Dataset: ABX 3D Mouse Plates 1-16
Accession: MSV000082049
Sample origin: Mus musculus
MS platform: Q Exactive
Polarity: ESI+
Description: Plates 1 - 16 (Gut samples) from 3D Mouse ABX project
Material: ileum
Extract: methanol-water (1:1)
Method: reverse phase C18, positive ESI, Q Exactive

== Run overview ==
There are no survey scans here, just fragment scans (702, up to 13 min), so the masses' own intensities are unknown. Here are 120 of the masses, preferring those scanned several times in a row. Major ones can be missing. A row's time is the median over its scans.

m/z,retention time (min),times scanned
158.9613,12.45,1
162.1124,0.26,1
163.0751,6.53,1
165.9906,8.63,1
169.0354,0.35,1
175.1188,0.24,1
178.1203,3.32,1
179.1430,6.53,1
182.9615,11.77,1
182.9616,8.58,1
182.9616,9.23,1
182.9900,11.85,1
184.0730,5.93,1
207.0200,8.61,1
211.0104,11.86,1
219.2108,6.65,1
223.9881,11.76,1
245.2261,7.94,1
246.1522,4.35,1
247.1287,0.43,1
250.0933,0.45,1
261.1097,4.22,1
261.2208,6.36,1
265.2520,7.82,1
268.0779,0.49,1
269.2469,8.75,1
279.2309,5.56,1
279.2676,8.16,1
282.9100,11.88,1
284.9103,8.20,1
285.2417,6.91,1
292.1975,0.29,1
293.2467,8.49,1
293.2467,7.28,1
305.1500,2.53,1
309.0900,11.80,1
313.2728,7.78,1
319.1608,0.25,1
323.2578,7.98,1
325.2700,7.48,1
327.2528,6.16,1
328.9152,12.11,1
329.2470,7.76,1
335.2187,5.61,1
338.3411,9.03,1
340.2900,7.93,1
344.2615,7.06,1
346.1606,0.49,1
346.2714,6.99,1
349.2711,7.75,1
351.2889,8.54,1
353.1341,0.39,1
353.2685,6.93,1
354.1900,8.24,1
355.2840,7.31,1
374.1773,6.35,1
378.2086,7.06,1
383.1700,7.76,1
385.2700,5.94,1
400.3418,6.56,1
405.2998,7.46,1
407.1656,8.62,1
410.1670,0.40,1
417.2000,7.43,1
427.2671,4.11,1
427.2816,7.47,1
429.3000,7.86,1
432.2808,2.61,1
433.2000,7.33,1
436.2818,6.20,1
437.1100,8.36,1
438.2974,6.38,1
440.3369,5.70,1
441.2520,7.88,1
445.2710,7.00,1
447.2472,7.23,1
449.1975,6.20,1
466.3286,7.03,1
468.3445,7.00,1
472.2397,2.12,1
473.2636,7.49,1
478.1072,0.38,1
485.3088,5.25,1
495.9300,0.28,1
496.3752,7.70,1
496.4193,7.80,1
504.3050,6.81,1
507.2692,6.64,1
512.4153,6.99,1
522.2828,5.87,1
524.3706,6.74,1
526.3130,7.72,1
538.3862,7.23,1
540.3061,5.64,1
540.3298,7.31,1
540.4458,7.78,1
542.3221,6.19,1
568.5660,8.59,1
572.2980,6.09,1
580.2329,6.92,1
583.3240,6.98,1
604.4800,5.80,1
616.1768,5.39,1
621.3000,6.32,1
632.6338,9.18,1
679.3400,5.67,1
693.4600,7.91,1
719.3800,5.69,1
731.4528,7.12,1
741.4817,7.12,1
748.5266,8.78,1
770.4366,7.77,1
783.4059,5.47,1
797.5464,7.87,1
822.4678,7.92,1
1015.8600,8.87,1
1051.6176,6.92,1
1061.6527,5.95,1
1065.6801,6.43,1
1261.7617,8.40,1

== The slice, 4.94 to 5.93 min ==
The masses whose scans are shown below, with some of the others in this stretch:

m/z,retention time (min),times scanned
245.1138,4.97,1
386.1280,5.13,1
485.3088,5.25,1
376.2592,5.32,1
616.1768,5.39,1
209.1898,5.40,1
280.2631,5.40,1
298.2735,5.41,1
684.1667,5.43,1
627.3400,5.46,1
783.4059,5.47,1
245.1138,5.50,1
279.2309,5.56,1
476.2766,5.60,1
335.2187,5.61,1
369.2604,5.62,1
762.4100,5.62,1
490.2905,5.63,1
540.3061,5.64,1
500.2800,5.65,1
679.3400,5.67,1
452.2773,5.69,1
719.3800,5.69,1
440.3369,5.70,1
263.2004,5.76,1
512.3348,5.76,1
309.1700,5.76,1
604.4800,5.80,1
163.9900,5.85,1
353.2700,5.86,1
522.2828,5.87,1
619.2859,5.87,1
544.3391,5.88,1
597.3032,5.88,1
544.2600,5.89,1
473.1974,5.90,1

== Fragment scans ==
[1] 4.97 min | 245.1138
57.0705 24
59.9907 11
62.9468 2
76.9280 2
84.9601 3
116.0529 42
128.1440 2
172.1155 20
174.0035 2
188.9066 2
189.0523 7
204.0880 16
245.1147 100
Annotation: Best ion formula, uncertain: C11H21N2S2+. (p = 0.84).
Peaks:
- 245.1147 = C11H21N2S2+ (precursor)
- 204.0880 = C9H18NS2+ (C2H3N lost)
- 189.0523 = C7H13N2S2+ (C4H8 lost)
- 172.1155 = C9H18NS+ (C2H3NS lost)
- 128.1440 = C8H18N+
- 116.0529 = C5H10NS+
- 59.9907 = CH2NS+
- 57.0705 = C4H9+

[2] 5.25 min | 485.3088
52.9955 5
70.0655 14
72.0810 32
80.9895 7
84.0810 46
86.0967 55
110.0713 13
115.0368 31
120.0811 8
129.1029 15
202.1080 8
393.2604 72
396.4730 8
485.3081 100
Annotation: Small ions: 129.1029 C6H13N2O+, 120.0811 C8H10N+, 110.0713 C5H8N3+, 86.0967 C5H12N+, 84.0810 C5H10N+, 72.0810 C4H10N+, 70.0655 C4H8N+. Often a marker: 110.0713 (histidine immonium), 86.0967 (leucine or isoleucine immonium), 84.0810 (lysine or pipecolate immonium); isomers are possible. Formula: undetermined. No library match.

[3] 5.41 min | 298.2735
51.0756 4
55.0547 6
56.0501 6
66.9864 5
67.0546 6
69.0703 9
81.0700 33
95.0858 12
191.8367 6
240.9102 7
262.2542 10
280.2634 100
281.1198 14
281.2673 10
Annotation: A weak lead: SPB 18:2;O2, C18H35NO2, [M+H]+. (p = 0.60).
Peaks:
- 280.2634 = C18H34NO+ (H2O lost)
- 262.2542 = C18H32N+ (2 H2O lost)
- 95.0858 = C7H11+
- 81.0700 = C6H9+
- 69.0703 = C5H9+
- 67.0546 = C5H7+
- 56.0501 = C3H6N+
- 55.0547 = C4H7+

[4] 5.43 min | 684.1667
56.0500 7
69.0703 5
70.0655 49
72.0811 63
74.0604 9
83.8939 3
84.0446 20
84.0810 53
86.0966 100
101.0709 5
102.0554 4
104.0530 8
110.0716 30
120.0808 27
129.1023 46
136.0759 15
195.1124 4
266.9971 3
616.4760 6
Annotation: Small ions: 136.0759 C8H10NO+, 129.1023 C6H13N2O+, 120.0808 C8H10N+, 110.0716 C5H8N3+, 101.0709 C4H9N2O+, 86.0966 C5H12N+, 84.0810 C5H10N+, 84.0446 C4H6NO+, 74.0604 C3H8NO+, 72.0811 C4H10N+, 70.0655 C4H8N+, 56.0500 C3H6N+. Often a marker: 136.0759 (tyrosine immonium), 120.0808 (phenylalanine immonium), 110.0716 (histidine immonium); isomers are possible. Formula: undetermined. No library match.

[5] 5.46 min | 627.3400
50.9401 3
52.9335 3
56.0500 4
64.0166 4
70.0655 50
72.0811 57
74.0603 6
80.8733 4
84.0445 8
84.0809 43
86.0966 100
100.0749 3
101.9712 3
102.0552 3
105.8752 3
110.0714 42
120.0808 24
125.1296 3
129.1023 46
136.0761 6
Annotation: Small ions: 136.0761 C8H10NO+, 129.1023 C6H13N2O+, 120.0808 C8H10N+, 110.0714 C5H8N3+, 86.0966 C5H12N+, 84.0809 C5H10N+, 84.0445 C4H6NO+, 74.0603 C3H8NO+, 72.0811 C4H10N+, 70.0655 C4H8N+. Often a marker: 120.0808 (phenylalanine immonium), 110.0714 (histidine immonium), 86.0966 (leucine or isoleucine immonium); isomers are possible. Formula: undetermined. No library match.

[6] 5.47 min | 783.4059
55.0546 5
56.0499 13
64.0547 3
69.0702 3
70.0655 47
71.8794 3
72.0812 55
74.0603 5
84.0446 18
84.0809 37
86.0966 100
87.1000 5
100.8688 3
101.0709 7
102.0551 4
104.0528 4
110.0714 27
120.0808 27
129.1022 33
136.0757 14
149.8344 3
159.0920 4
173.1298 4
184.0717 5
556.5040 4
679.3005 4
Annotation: Small ions: 136.0757 C8H10NO+, 129.1022 C6H13N2O+, 120.0808 C8H10N+, 110.0714 C5H8N3+, 101.0709 C4H9N2O+, 86.0966 C5H12N+, 84.0809 C5H10N+, 84.0446 C4H6NO+, 72.0812 C4H10N+, 70.0655 C4H8N+, 56.0499 C3H6N+, 55.0546 C4H7+. Often a marker: 120.0808 (phenylalanine immonium), 110.0714 (histidine immonium), 84.0809 (lysine or pipecolate immonium); isomers are possible. Formula: undetermined. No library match.

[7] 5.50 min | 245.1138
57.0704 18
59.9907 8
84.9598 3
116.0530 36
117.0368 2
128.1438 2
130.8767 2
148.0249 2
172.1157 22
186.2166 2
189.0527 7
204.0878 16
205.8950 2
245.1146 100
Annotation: Best ion formula, uncertain: C11H21N2S2+. (p = 0.84).
Peaks:
- 245.1146 = C11H21N2S2+ (precursor)
- 204.0878 = C9H18NS2+ (C2H3N lost)
- 172.1157 = C9H18NS+ (C2H3NS lost)
- 148.0249 = C5H10NS2+ (C6H11N lost)
- 128.1438 = C8H18N+
- 116.0530 = C5H10NS+
- 59.9907 = CH2NS+
- 57.0704 = C4H9+

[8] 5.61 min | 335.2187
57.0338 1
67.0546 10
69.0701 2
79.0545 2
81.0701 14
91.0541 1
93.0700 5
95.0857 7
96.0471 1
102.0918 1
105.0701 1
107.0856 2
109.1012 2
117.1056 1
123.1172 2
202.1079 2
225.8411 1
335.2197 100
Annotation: C18H32NaO4+; most likely C18H32O4 as [M+Na]+. No structure assigned. (p = 0.73).
Peaks:
- 335.2197 = C18H32NaO4+ (precursor)
- 123.1172 = C9H15+
- 109.1012 = C8H13+
- 107.0856 = C8H11+
- 105.0701 = C8H9+
- 95.0857 = C7H11+
- 93.0700 = C7H9+
- 91.0541 = C7H7+
- 81.0701 = C6H9+
- 79.0545 = C6H7+
- 69.0701 = C5H9+
- 67.0546 = C5H7+
- 57.0338 = C3H5O+

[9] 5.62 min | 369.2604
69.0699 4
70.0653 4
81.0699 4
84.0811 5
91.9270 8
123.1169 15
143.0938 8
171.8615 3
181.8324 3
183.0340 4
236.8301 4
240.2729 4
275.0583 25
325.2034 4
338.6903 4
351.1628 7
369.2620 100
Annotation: Small ions: 123.1169 C9H15+, 84.0811 C5H10N+, 81.0699 C6H9+, 70.0653 C4H8N+, 69.0699 C5H9+. Often a marker: 84.0811 (lysine or pipecolate immonium); isomers are possible. Formula: undetermined. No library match.

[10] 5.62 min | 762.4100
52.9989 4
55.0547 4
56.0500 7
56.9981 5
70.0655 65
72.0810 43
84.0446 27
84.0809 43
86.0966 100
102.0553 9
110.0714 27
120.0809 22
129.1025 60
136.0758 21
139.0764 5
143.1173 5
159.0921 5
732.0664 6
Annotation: Small ions: 159.0921 C10H11N2+, 136.0758 C8H10NO+, 129.1025 C6H13N2O+, 120.0809 C8H10N+, 110.0714 C5H8N3+, 102.0553 C4H8NO2+, 86.0966 C5H12N+, 84.0809 C5H10N+, 84.0446 C4H6NO+, 72.0810 C4H10N+, 70.0655 C4H8N+, 56.0500 C3H6N+. Often a marker: 136.0758 (tyrosine immonium), 120.0809 (phenylalanine immonium), 110.0714 (histidine immonium); isomers are possible. Formula: undetermined. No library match.

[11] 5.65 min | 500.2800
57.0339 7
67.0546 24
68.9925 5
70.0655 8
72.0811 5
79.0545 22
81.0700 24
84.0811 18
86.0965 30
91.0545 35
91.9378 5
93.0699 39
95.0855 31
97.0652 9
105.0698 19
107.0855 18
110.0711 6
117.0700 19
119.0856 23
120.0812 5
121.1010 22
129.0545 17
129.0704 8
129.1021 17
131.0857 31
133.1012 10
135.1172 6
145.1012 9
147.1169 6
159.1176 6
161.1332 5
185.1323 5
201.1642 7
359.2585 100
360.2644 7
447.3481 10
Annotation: Small ions: 147.1169 C11H15+, 145.1012 C11H13+, 135.1172 C10H15+, 133.1012 C10H13+, 131.0857 C10H11+, 129.1021 C6H13N2O+, 129.0704 C10H9+, 129.0545 C6H9O3+, 121.1010 C9H13+, 119.0856 C9H11+, 117.0700 C9H9+, 110.0711 C5H8N3+, 107.0855 C8H11+, 105.0698 C8H9+, 97.0652 C6H9O+, 95.0855 C7H11+, 93.0699 C7H9+, 91.0545 C7H7+, 86.0965 C5H12N+, 84.0811 C5H10N+, 81.0700 C6H9+, 79.0545 C6H7+, 72.0811 C4H10N+, 70.0655 C4H8N+, 67.0546 C5H7+, 57.0339 C3H5O+. Often a marker: 91.0545 (benzyl or tropylium), 86.0965 (leucine or isoleucine immonium), 84.0811 (lysine or pipecolate immonium); isomers are possible. Formula candidates: C32H38NO4+ 0.38. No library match.

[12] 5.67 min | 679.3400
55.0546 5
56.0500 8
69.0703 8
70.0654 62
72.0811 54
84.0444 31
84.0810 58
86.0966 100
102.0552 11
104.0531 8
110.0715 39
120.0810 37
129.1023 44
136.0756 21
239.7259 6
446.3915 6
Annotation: Small ions: 136.0756 C8H10NO+, 129.1023 C6H13N2O+, 120.0810 C8H10N+, 110.0715 C5H8N3+, 102.0552 C4H8NO2+, 86.0966 C5H12N+, 84.0810 C5H10N+, 84.0444 C4H6NO+, 72.0811 C4H10N+, 70.0654 C4H8N+, 69.0703 C5H9+, 56.0500 C3H6N+, 55.0546 C4H7+. Often a marker: 136.0756 (tyrosine immonium), 120.0810 (phenylalanine immonium), 110.0715 (histidine immonium); isomers are possible. Formula candidates: C29H51N4O14+ 0.32. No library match.

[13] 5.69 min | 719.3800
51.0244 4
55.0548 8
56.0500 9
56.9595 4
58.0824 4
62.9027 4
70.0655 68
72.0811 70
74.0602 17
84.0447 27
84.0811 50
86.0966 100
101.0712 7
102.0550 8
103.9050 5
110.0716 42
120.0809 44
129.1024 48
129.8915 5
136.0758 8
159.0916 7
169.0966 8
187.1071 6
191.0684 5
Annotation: Small ions: 159.0916 C10H11N2+, 136.0758 C8H10NO+, 129.1024 C6H13N2O+, 120.0809 C8H10N+, 110.0716 C5H8N3+, 102.0550 C4H8NO2+, 101.0712 C4H9N2O+, 86.0966 C5H12N+, 84.0811 C5H10N+, 84.0447 C4H6NO+, 74.0602 C3H8NO+, 72.0811 C4H10N+, 70.0655 C4H8N+, 56.0500 C3H6N+, 55.0548 C4H7+. Often a marker: 120.0809 (phenylalanine immonium), 110.0716 (histidine immonium), 86.0966 (leucine or isoleucine immonium); isomers are possible. Formula: undetermined. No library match.

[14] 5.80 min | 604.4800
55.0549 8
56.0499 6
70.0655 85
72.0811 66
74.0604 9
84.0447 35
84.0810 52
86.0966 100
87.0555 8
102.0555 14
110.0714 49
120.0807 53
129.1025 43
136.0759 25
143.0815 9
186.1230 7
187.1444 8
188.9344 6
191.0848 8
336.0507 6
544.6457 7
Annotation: Small ions: 143.0815 C6H11N2O2+, 136.0759 C8H10NO+, 129.1025 C6H13N2O+, 120.0807 C8H10N+, 110.0714 C5H8N3+, 102.0555 C4H8NO2+, 87.0555 C3H7N2O+, 86.0966 C5H12N+, 84.0810 C5H10N+, 84.0447 C4H6NO+, 74.0604 C3H8NO+, 72.0811 C4H10N+, 70.0655 C4H8N+, 56.0499 C3H6N+. Often a marker: 136.0759 (tyrosine immonium), 120.0807 (phenylalanine immonium), 110.0714 (histidine immonium); isomers are possible. Formula: undetermined. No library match.

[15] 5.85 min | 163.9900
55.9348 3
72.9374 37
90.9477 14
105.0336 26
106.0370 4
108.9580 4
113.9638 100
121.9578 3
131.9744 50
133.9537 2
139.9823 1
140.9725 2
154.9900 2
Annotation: Reads as inorganic or metal-containing ion. (p = 0.80)

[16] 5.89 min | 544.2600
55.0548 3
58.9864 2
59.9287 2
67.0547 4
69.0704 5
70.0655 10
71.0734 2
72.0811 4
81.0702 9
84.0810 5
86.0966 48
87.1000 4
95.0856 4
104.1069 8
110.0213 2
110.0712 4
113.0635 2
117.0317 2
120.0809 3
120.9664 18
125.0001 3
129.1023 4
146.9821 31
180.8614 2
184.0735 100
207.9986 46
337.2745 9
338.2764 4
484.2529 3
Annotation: Small ions: 104.1069 C5H14NO+, 86.0966 C5H12N+, 84.0810 C5H10N+, 81.0702 C6H9+, 70.0655 C4H8N+, 69.0704 C5H9+. Formula: undetermined. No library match.

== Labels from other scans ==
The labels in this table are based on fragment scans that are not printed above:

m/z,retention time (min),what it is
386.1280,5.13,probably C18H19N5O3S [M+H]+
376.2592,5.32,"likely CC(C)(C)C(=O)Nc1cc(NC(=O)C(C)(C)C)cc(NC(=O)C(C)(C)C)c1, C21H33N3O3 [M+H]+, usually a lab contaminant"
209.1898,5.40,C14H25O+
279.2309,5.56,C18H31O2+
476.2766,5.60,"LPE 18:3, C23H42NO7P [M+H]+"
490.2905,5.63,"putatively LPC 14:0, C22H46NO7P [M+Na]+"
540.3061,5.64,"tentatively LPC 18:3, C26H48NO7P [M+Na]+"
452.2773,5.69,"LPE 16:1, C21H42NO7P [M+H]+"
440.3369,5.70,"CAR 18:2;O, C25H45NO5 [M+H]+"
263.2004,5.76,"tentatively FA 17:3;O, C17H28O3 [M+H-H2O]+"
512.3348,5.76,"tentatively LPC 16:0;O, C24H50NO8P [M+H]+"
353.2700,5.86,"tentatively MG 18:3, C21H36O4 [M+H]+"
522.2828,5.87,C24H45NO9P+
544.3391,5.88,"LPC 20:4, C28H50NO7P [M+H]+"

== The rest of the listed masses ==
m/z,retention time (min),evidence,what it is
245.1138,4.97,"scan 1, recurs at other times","tentatively C11H21N2S2+ (perhaps background, or a peak's tail)"
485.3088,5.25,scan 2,unassigned
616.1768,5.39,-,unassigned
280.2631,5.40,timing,probably [M+H-H2O]+ of the molecule that gives 298.2735 (tentatively SPB 18:2;O2)
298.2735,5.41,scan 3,"tentatively SPB 18:2;O2, C18H35NO2 [M+H]+"
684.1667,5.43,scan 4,unassigned
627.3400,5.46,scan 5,unassigned
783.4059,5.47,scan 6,unassigned
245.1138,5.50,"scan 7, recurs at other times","tentatively C11H21N2S2+ (perhaps background, or a peak's tail)"
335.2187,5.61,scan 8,probably C18H32O4 [M+Na]+
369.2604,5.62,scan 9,unassigned
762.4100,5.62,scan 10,unassigned
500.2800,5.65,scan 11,unassigned
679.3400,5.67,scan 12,unassigned
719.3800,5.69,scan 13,unassigned
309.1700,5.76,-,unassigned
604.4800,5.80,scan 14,unassigned
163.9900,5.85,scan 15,probably an inorganic or metal-containing ion
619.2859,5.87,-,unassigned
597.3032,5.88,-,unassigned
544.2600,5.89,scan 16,unassigned
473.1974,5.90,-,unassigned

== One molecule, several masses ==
- At 5.41 min, 2 masses probably come from one molecule, tentatively SPB 18:2;O2 (C18H35NO2): 298.2735 [M+H]+ and 280.2631 [M+H-H2O]+.